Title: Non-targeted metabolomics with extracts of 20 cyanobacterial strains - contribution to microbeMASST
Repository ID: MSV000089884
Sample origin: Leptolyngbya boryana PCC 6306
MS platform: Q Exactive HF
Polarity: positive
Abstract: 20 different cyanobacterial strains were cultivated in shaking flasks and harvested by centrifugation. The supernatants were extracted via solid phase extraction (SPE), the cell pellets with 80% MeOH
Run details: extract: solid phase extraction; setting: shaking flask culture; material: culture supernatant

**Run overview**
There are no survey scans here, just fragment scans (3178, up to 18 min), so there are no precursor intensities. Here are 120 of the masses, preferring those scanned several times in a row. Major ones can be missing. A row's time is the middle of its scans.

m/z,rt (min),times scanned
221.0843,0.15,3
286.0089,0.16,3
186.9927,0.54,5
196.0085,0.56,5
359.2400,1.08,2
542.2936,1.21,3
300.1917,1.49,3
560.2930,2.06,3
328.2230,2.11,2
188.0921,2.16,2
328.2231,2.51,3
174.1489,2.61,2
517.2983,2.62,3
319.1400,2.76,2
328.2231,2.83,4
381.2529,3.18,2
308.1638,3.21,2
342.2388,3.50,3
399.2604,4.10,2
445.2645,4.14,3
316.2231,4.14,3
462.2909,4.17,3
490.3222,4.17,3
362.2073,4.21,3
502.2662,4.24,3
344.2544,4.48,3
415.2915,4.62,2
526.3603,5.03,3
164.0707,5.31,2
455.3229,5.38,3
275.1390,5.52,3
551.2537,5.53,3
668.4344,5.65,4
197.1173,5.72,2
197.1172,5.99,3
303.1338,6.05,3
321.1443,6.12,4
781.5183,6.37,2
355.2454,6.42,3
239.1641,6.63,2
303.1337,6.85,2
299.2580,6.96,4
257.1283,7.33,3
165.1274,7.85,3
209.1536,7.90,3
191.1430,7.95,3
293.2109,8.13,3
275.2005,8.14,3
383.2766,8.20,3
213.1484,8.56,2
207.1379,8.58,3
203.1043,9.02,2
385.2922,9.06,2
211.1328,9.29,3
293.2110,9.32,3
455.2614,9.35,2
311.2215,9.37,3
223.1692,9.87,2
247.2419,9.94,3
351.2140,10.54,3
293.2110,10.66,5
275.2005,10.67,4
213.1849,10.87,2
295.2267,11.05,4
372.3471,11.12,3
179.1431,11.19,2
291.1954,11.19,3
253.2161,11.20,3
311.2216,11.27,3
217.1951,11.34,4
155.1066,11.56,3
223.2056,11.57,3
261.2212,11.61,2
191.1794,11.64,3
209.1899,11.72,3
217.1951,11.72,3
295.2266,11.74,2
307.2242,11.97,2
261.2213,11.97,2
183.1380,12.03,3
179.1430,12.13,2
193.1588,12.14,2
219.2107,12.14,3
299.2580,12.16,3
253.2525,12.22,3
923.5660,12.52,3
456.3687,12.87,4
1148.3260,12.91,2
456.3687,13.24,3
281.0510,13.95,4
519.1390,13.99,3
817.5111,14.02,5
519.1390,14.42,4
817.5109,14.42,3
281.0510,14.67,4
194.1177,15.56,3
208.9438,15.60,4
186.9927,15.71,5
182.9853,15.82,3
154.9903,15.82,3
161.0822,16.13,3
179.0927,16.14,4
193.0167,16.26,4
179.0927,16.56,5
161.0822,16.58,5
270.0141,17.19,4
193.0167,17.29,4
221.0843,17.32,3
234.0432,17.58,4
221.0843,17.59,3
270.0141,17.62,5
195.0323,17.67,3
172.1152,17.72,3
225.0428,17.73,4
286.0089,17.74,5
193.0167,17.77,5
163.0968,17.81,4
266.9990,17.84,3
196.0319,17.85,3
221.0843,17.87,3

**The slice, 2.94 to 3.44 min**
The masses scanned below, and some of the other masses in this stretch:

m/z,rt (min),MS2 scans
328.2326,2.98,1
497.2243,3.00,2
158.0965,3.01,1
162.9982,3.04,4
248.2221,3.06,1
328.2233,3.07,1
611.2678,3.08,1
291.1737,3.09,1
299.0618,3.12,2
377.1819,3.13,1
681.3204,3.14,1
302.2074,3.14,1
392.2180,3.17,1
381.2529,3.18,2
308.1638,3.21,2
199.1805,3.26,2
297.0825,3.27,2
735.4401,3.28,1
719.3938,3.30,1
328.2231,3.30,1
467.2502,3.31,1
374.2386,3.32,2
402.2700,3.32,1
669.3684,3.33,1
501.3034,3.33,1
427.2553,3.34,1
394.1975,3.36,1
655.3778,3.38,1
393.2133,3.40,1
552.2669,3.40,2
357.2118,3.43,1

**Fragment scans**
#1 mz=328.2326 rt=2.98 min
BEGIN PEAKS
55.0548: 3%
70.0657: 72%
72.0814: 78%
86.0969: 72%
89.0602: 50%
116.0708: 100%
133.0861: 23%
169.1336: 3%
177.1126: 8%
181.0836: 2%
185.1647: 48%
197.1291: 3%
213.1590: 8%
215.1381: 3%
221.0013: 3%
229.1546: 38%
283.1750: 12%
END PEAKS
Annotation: Ion formula C14H34NO7+; adduct and structure open. (p = 0.94). Likely class: Organooxygen compounds. A better scan would help confirm this.
Assigned peaks: m/z 89.0602 C4H9O2+; m/z 133.0861 C6H13O3+; m/z 177.1126 C8H17O4+; m/z 283.1750 C12H27O7+ (C2H7N lost)

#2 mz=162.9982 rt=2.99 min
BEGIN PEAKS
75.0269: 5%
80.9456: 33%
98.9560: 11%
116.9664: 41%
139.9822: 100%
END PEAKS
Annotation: Likely inorganic or metal-containing ion. (p = 0.80)

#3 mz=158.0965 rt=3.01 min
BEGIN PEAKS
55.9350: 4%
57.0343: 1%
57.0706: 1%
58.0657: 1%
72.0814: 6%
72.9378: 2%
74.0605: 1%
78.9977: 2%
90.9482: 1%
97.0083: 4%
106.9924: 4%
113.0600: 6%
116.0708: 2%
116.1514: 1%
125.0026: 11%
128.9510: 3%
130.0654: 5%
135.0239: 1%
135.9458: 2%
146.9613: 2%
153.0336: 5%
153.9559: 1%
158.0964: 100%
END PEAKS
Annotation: Precursor loses C2H4 to 130.0654. Low-mass fragments fit 130.0654 C9H8N+, 58.0657 C3H8N+.

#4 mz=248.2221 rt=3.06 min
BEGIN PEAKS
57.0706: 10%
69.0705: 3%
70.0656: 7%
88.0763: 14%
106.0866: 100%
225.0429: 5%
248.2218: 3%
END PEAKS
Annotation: Ion C13H30NO3+, likely [M+H]+ of C13H29NO3; structure open. (p = 0.82).
Assigned peaks: m/z 57.0706 C4H9+; m/z 70.0656 C4H8N+; m/z 88.0763 C4H10NO+; m/z 106.0866 C4H12NO2+; m/z 248.2218 C13H30NO3+ (precursor)

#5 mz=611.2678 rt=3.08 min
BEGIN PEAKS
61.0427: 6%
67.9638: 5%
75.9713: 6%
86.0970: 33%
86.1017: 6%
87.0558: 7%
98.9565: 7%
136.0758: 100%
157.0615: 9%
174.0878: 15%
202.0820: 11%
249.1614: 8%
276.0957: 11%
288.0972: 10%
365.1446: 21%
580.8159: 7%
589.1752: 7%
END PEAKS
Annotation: Low-mass fragments fit 174.0878 C6H12N3O3+, 157.0615 C6H9N2O3+, 136.0758 C8H10NO+, 87.0558 C3H7N2O+, 86.0970 C5H12N+.

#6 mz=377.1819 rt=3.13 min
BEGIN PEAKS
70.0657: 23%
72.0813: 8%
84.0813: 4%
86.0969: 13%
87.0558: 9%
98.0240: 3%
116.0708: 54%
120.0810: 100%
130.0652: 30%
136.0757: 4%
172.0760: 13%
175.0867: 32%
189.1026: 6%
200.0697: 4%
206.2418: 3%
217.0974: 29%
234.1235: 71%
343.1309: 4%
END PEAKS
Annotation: Likely Asn-Phe-Pro, NC(=O)CC(N)C(=O)NC(Cc1ccccc1)C(=O)N1CCCC1C(=O)O or a close isomer (C18H24N4O5, [M+H]+). (p = 0.71). Likely class: Carboxylic acids and derivatives.
Assigned peaks: m/z 70.0657 C4H8N+; m/z 72.0813 C4H10N+; m/z 84.0813 C5H10N+; m/z 86.0969 C5H12N+; m/z 87.0558 C3H7N2O+; m/z 116.0708 C5H10NO2+; m/z 120.0810 C8H10N+; m/z 130.0652 C9H8N+; m/z 172.0760 C11H10NO+; m/z 175.0867 C10H11N2O+; m/z 189.1026 C11H13N2O+; m/z 217.0974 C12H13N2O2+; m/z 234.1235 C12H16N3O2+

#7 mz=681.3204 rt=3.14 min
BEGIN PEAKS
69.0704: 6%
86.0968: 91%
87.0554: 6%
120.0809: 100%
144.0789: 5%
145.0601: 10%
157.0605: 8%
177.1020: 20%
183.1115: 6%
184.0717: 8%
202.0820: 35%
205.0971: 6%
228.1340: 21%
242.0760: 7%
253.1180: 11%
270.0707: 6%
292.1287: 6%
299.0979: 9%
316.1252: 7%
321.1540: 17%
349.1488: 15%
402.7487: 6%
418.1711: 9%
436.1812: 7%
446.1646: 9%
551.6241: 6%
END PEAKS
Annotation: Low-mass fragments fit 120.0809 C8H10N+, 87.0554 C3H7N2O+, 86.0968 C5H12N+, 69.0704 C5H9+.

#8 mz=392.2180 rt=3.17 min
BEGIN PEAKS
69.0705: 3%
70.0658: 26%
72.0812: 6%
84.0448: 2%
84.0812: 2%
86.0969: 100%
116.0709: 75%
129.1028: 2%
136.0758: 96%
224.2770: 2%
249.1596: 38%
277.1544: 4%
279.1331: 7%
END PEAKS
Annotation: [M+H]+ of C20H29N3O5; a weak lead is Tyr-Ile-Pro, CCC(C)C(NC(=O)C(N)Cc1ccc(O)cc1)C(=O)N1CCCC1C(=O)O or something close to it. (p = 0.53). Likely class: Carboxylic acids and derivatives.
Assigned peaks: m/z 70.0658 C4H8N+; m/z 72.0812 C4H10N+; m/z 86.0969 C5H12N+; m/z 116.0709 C5H10NO2+; m/z 136.0758 C8H10NO+; m/z 249.1596 C14H21N2O2+
Chance of each structure for C20H29N3O5 [M+H]+: Tyr-Ile-Pro, CCC(C)C(NC(=O)C(N)Cc1ccc(O)cc1)C(=O)N1CCCC1C(=O)O (0.25); Tyr-Leu-Pro, CC(C)CC(NC(=O)C(N)Cc1ccc(O)cc1)C(=O)N1CCCC1C(=O)O (0.05); Leu-Tyr-Pro, CC(C)CC(N)C(=O)NC(Cc1ccc(O)cc1)C(=O)N1CCCC1C(=O)O (0.03); Ile-Tyr-Pro, CCC(C)C(N)C(=O)NC(Cc1ccc(O)cc1)C(=O)N1CCCC1C(=O)O (0.03); other (0.64)

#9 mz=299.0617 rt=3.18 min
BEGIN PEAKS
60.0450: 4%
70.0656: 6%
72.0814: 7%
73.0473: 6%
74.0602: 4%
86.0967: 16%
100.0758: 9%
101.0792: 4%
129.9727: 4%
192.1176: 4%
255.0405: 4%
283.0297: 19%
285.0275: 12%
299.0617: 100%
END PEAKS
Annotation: Low-mass fragments fit 86.0967 C5H12N+, 74.0602 C3H8NO+, 72.0814 C4H10N+, 70.0656 C4H8N+, 60.0450 C2H6NO+.

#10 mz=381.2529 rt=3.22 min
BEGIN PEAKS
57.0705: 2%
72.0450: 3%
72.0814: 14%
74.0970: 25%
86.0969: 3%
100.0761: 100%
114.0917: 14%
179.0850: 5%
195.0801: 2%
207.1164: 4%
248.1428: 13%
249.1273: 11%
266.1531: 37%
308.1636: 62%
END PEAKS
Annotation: Low-mass fragments fit 114.0917 C6H12NO+, 100.0761 C5H10NO+, 74.0970 C4H12N+, 72.0814 C4H10N+.

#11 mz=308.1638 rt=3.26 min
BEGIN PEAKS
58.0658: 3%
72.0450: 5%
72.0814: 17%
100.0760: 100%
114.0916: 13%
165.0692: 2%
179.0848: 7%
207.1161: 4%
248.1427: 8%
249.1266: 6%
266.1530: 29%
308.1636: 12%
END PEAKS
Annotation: Ion C12H26N3O4S+, likely [M+H]+ of C12H25N3O4S; structure open. (p = 0.84). Likely class: Carboxylic acids and derivatives.
Assigned peaks: m/z 72.0450 C3H6NO+; m/z 72.0814 C4H10N+; m/z 100.0760 C5H10NO+; m/z 114.0916 C6H12NO+; m/z 179.0848 C6H15N2O2S+; m/z 207.1161 C8H19N2O2S+; m/z 248.1427 C10H22N3O2S+ (C2H4O2 lost); m/z 249.1266 C10H21N2O3S+ (C2H5NO lost); m/z 308.1636 C12H26N3O4S+ (precursor)
Chance of each structure for C12H25N3O4S [M+H]+: CC(=O)NCCCCN(CCCNC(C)=O)S(C)(=O)=O (in silico) (0.12); other (0.88)

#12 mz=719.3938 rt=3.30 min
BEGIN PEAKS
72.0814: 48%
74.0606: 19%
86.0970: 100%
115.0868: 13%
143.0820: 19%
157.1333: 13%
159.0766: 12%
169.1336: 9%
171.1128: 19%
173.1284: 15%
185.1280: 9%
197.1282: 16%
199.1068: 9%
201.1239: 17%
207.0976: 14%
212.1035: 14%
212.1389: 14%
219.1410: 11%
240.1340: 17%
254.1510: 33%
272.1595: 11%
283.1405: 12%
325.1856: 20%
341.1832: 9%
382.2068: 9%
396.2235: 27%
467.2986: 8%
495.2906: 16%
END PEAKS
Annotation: Low-mass fragments fit 171.1128 C8H15N2O2+, 169.1336 C9H17N2O+, 159.0766 C6H11N2O3+, 143.0820 C6H11N2O2+, 115.0868 C5H11N2O+, 86.0970 C5H12N+, 74.0606 C3H8NO+, 72.0814 C4H10N+.

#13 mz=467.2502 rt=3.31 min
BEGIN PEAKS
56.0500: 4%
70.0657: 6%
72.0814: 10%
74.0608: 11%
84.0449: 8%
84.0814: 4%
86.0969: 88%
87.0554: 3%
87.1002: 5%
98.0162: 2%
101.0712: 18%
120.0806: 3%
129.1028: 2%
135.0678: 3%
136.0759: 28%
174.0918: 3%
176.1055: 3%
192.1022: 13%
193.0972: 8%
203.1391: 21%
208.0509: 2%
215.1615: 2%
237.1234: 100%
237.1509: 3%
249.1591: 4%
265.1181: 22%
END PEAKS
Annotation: Ion formula probably C22H35N4O7+. (p = 0.69).
Assigned peaks: m/z 70.0657 C4H8N+; m/z 72.0814 C4H10N+; m/z 74.0608 C3H8NO+; m/z 84.0449 C4H6NO+; m/z 84.0814 C5H10N+; m/z 86.0969 C5H12N+; m/z 101.0712 C4H9N2O+; m/z 136.0759 C8H10NO+; m/z 192.1022 C11H14NO2+; m/z 193.0972 C10H13N2O2+; m/z 203.1391 C9H19N2O3+; m/z 237.1234 C12H17N2O3+; m/z 265.1181 C13H17N2O4+

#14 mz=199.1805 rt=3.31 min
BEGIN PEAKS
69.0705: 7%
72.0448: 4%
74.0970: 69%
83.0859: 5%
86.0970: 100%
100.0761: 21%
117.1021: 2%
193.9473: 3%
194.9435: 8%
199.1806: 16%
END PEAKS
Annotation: Ion formula probably C11H23N2O+. The call may need more than this one scan. (p = 0.79).
Assigned peaks: m/z 69.0705 C5H9+; m/z 72.0448 C3H6NO+; m/z 74.0970 C4H12N+; m/z 83.0859 C6H11+; m/z 86.0970 C5H12N+; m/z 100.0761 C5H10NO+ (C6H13N lost); m/z 199.1806 C11H23N2O+ (precursor)

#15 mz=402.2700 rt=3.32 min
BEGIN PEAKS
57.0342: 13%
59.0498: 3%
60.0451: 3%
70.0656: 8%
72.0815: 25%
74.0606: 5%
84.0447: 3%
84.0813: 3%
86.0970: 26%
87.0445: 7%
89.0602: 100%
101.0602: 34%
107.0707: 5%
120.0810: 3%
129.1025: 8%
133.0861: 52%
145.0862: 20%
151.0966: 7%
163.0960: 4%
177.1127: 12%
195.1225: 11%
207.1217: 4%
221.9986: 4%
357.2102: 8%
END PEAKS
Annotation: Low-mass fragments fit 151.0966 C6H15O4+, 145.0862 C7H13O3+, 133.0861 C6H13O3+, 129.1025 C6H13N2O+, 107.0707 C4H11O3+, 101.0602 C5H9O2+, 89.0602 C4H9O2+, 87.0445 C4H7O2+, 86.0970 C5H12N+, 72.0815 C4H10N+, 70.0656 C4H8N+.

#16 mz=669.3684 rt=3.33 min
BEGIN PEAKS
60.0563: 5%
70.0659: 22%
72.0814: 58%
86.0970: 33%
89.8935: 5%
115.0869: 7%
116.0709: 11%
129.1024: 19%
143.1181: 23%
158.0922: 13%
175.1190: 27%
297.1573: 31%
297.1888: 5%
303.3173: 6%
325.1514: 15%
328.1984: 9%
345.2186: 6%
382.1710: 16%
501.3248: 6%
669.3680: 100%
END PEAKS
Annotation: Low-mass fragments fit 143.1181 C7H15N2O+, 129.1024 C6H13N2O+, 116.0709 C5H10NO2+, 115.0869 C5H11N2O+, 86.0970 C5H12N+, 72.0814 C4H10N+.

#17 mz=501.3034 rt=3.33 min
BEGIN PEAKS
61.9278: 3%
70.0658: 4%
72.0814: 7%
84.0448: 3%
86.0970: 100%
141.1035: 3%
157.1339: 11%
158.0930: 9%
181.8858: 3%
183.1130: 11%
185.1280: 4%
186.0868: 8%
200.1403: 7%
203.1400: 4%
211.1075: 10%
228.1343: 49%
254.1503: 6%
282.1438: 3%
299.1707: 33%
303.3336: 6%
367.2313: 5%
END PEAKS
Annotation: Ion C22H41N6O7+, likely [M+H]+ of C22H40N6O7; structure open. (p = 0.70).
Assigned peaks: m/z 70.0658 C4H8N+; m/z 72.0814 C4H10N+; m/z 86.0970 C5H12N+; m/z 157.1339 C8H17N2O+; m/z 158.0930 C6H12N3O2+; m/z 183.1130 C9H15N2O2+; m/z 200.1403 C9H18N3O2+; m/z 211.1075 C10H15N2O3+; m/z 228.1343 C10H18N3O3+; m/z 254.1503 C12H20N3O3+; m/z 367.2313 C13H31N6O6+

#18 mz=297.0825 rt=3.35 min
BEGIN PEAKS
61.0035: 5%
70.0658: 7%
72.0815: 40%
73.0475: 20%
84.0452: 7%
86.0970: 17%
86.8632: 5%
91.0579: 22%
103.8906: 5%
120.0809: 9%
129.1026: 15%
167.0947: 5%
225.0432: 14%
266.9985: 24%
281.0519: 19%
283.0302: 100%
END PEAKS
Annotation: Likely iron adduct ion: FeC10H25O4S+. (p = 0.68)

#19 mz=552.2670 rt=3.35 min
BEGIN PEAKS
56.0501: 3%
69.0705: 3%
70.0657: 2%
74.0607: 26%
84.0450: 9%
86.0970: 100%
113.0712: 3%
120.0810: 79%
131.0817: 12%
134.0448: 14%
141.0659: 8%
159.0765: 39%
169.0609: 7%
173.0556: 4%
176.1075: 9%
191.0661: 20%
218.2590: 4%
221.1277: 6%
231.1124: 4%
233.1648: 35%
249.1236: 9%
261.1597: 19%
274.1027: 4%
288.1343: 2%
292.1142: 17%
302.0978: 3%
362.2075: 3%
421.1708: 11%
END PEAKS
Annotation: Low-mass fragments fit 169.0609 C7H9N2O3+, 159.0765 C6H11N2O3+, 141.0659 C6H9N2O2+, 131.0817 C5H11N2O2+, 120.0810 C8H10N+, 86.0970 C5H12N+, 84.0450 C4H6NO+, 74.0607 C3H8NO+.

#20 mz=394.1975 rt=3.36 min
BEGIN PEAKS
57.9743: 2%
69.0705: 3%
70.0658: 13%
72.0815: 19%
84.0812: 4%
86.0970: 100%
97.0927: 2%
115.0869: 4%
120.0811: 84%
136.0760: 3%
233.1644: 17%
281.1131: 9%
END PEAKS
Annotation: [M+H]+ of C19H27N3O6; a weak lead is Ile-Phe-Asp, CCC(C)C(N)C(=O)NC(Cc1ccccc1)C(=O)NC(CC(=O)O)C(=O)O or something close to it. (p = 0.51). Likely class: Carboxylic acids and derivatives.
Assigned peaks: m/z 70.0658 C4H8N+; m/z 72.0815 C4H10N+; m/z 84.0812 C5H10N+; m/z 86.0970 C5H12N+; m/z 120.0811 C8H10N+; m/z 281.1131 C13H17N2O5+

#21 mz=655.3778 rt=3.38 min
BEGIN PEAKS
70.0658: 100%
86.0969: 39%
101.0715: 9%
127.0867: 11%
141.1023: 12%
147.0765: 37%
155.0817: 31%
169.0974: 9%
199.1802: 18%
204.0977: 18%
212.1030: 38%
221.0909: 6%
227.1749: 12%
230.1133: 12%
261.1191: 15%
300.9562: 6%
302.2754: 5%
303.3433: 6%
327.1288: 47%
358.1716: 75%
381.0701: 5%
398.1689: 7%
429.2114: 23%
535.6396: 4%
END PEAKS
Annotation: Low-mass fragments fit 169.0974 C8H13N2O2+, 155.0817 C7H11N2O2+, 147.0765 C5H11N2O3+, 141.1023 C7H13N2O+, 127.0867 C6H11N2O+, 101.0715 C4H9N2O+, 86.0969 C5H12N+, 70.0658 C4H8N+.

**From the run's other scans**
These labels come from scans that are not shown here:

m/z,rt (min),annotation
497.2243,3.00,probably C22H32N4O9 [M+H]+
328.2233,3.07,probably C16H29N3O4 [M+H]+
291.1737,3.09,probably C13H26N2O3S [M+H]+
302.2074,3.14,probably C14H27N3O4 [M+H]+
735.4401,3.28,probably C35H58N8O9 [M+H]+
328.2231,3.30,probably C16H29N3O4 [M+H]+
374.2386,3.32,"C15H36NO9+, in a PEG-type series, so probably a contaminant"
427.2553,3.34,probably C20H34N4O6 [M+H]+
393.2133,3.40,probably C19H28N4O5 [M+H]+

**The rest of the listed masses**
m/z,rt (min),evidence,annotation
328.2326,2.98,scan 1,probably C14H34NO7+
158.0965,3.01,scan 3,unknown
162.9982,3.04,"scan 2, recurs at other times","probably an inorganic or metal-containing ion (perhaps background, or a peak's tail)"
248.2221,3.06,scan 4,probably C13H29NO3 [M+H]+
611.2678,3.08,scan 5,unknown
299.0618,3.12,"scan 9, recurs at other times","unknown (perhaps background, or a peak's tail)"
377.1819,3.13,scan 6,"likely Asn-Phe-Pro or an isomer, C18H24N4O5 [M+H]+"
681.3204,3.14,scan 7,unknown
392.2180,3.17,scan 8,"tentatively Tyr-Ile-Pro or an isomer, C20H29N3O5 [M+H]+"
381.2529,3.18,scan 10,unknown
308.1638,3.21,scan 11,probably C12H25N3O4S [M+H]+
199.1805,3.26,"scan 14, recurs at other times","tentatively C11H23N2O+ (perhaps background, or a peak's tail)"
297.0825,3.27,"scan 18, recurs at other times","probably an iron adduct ion (perhaps background, or a peak's tail)"
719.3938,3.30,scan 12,unknown
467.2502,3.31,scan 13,tentatively C22H35N4O7+
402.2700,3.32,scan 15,unknown
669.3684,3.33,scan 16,unknown
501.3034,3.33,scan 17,probably C22H40N6O7 [M+H]+
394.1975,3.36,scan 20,"tentatively Ile-Phe-Asp or an isomer, C19H27N3O6 [M+H]+"
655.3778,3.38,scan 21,unknown
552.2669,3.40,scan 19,unknown
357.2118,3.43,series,"likely an ethoxylated polymer, in a series 44.026 Da apart in neutral mass"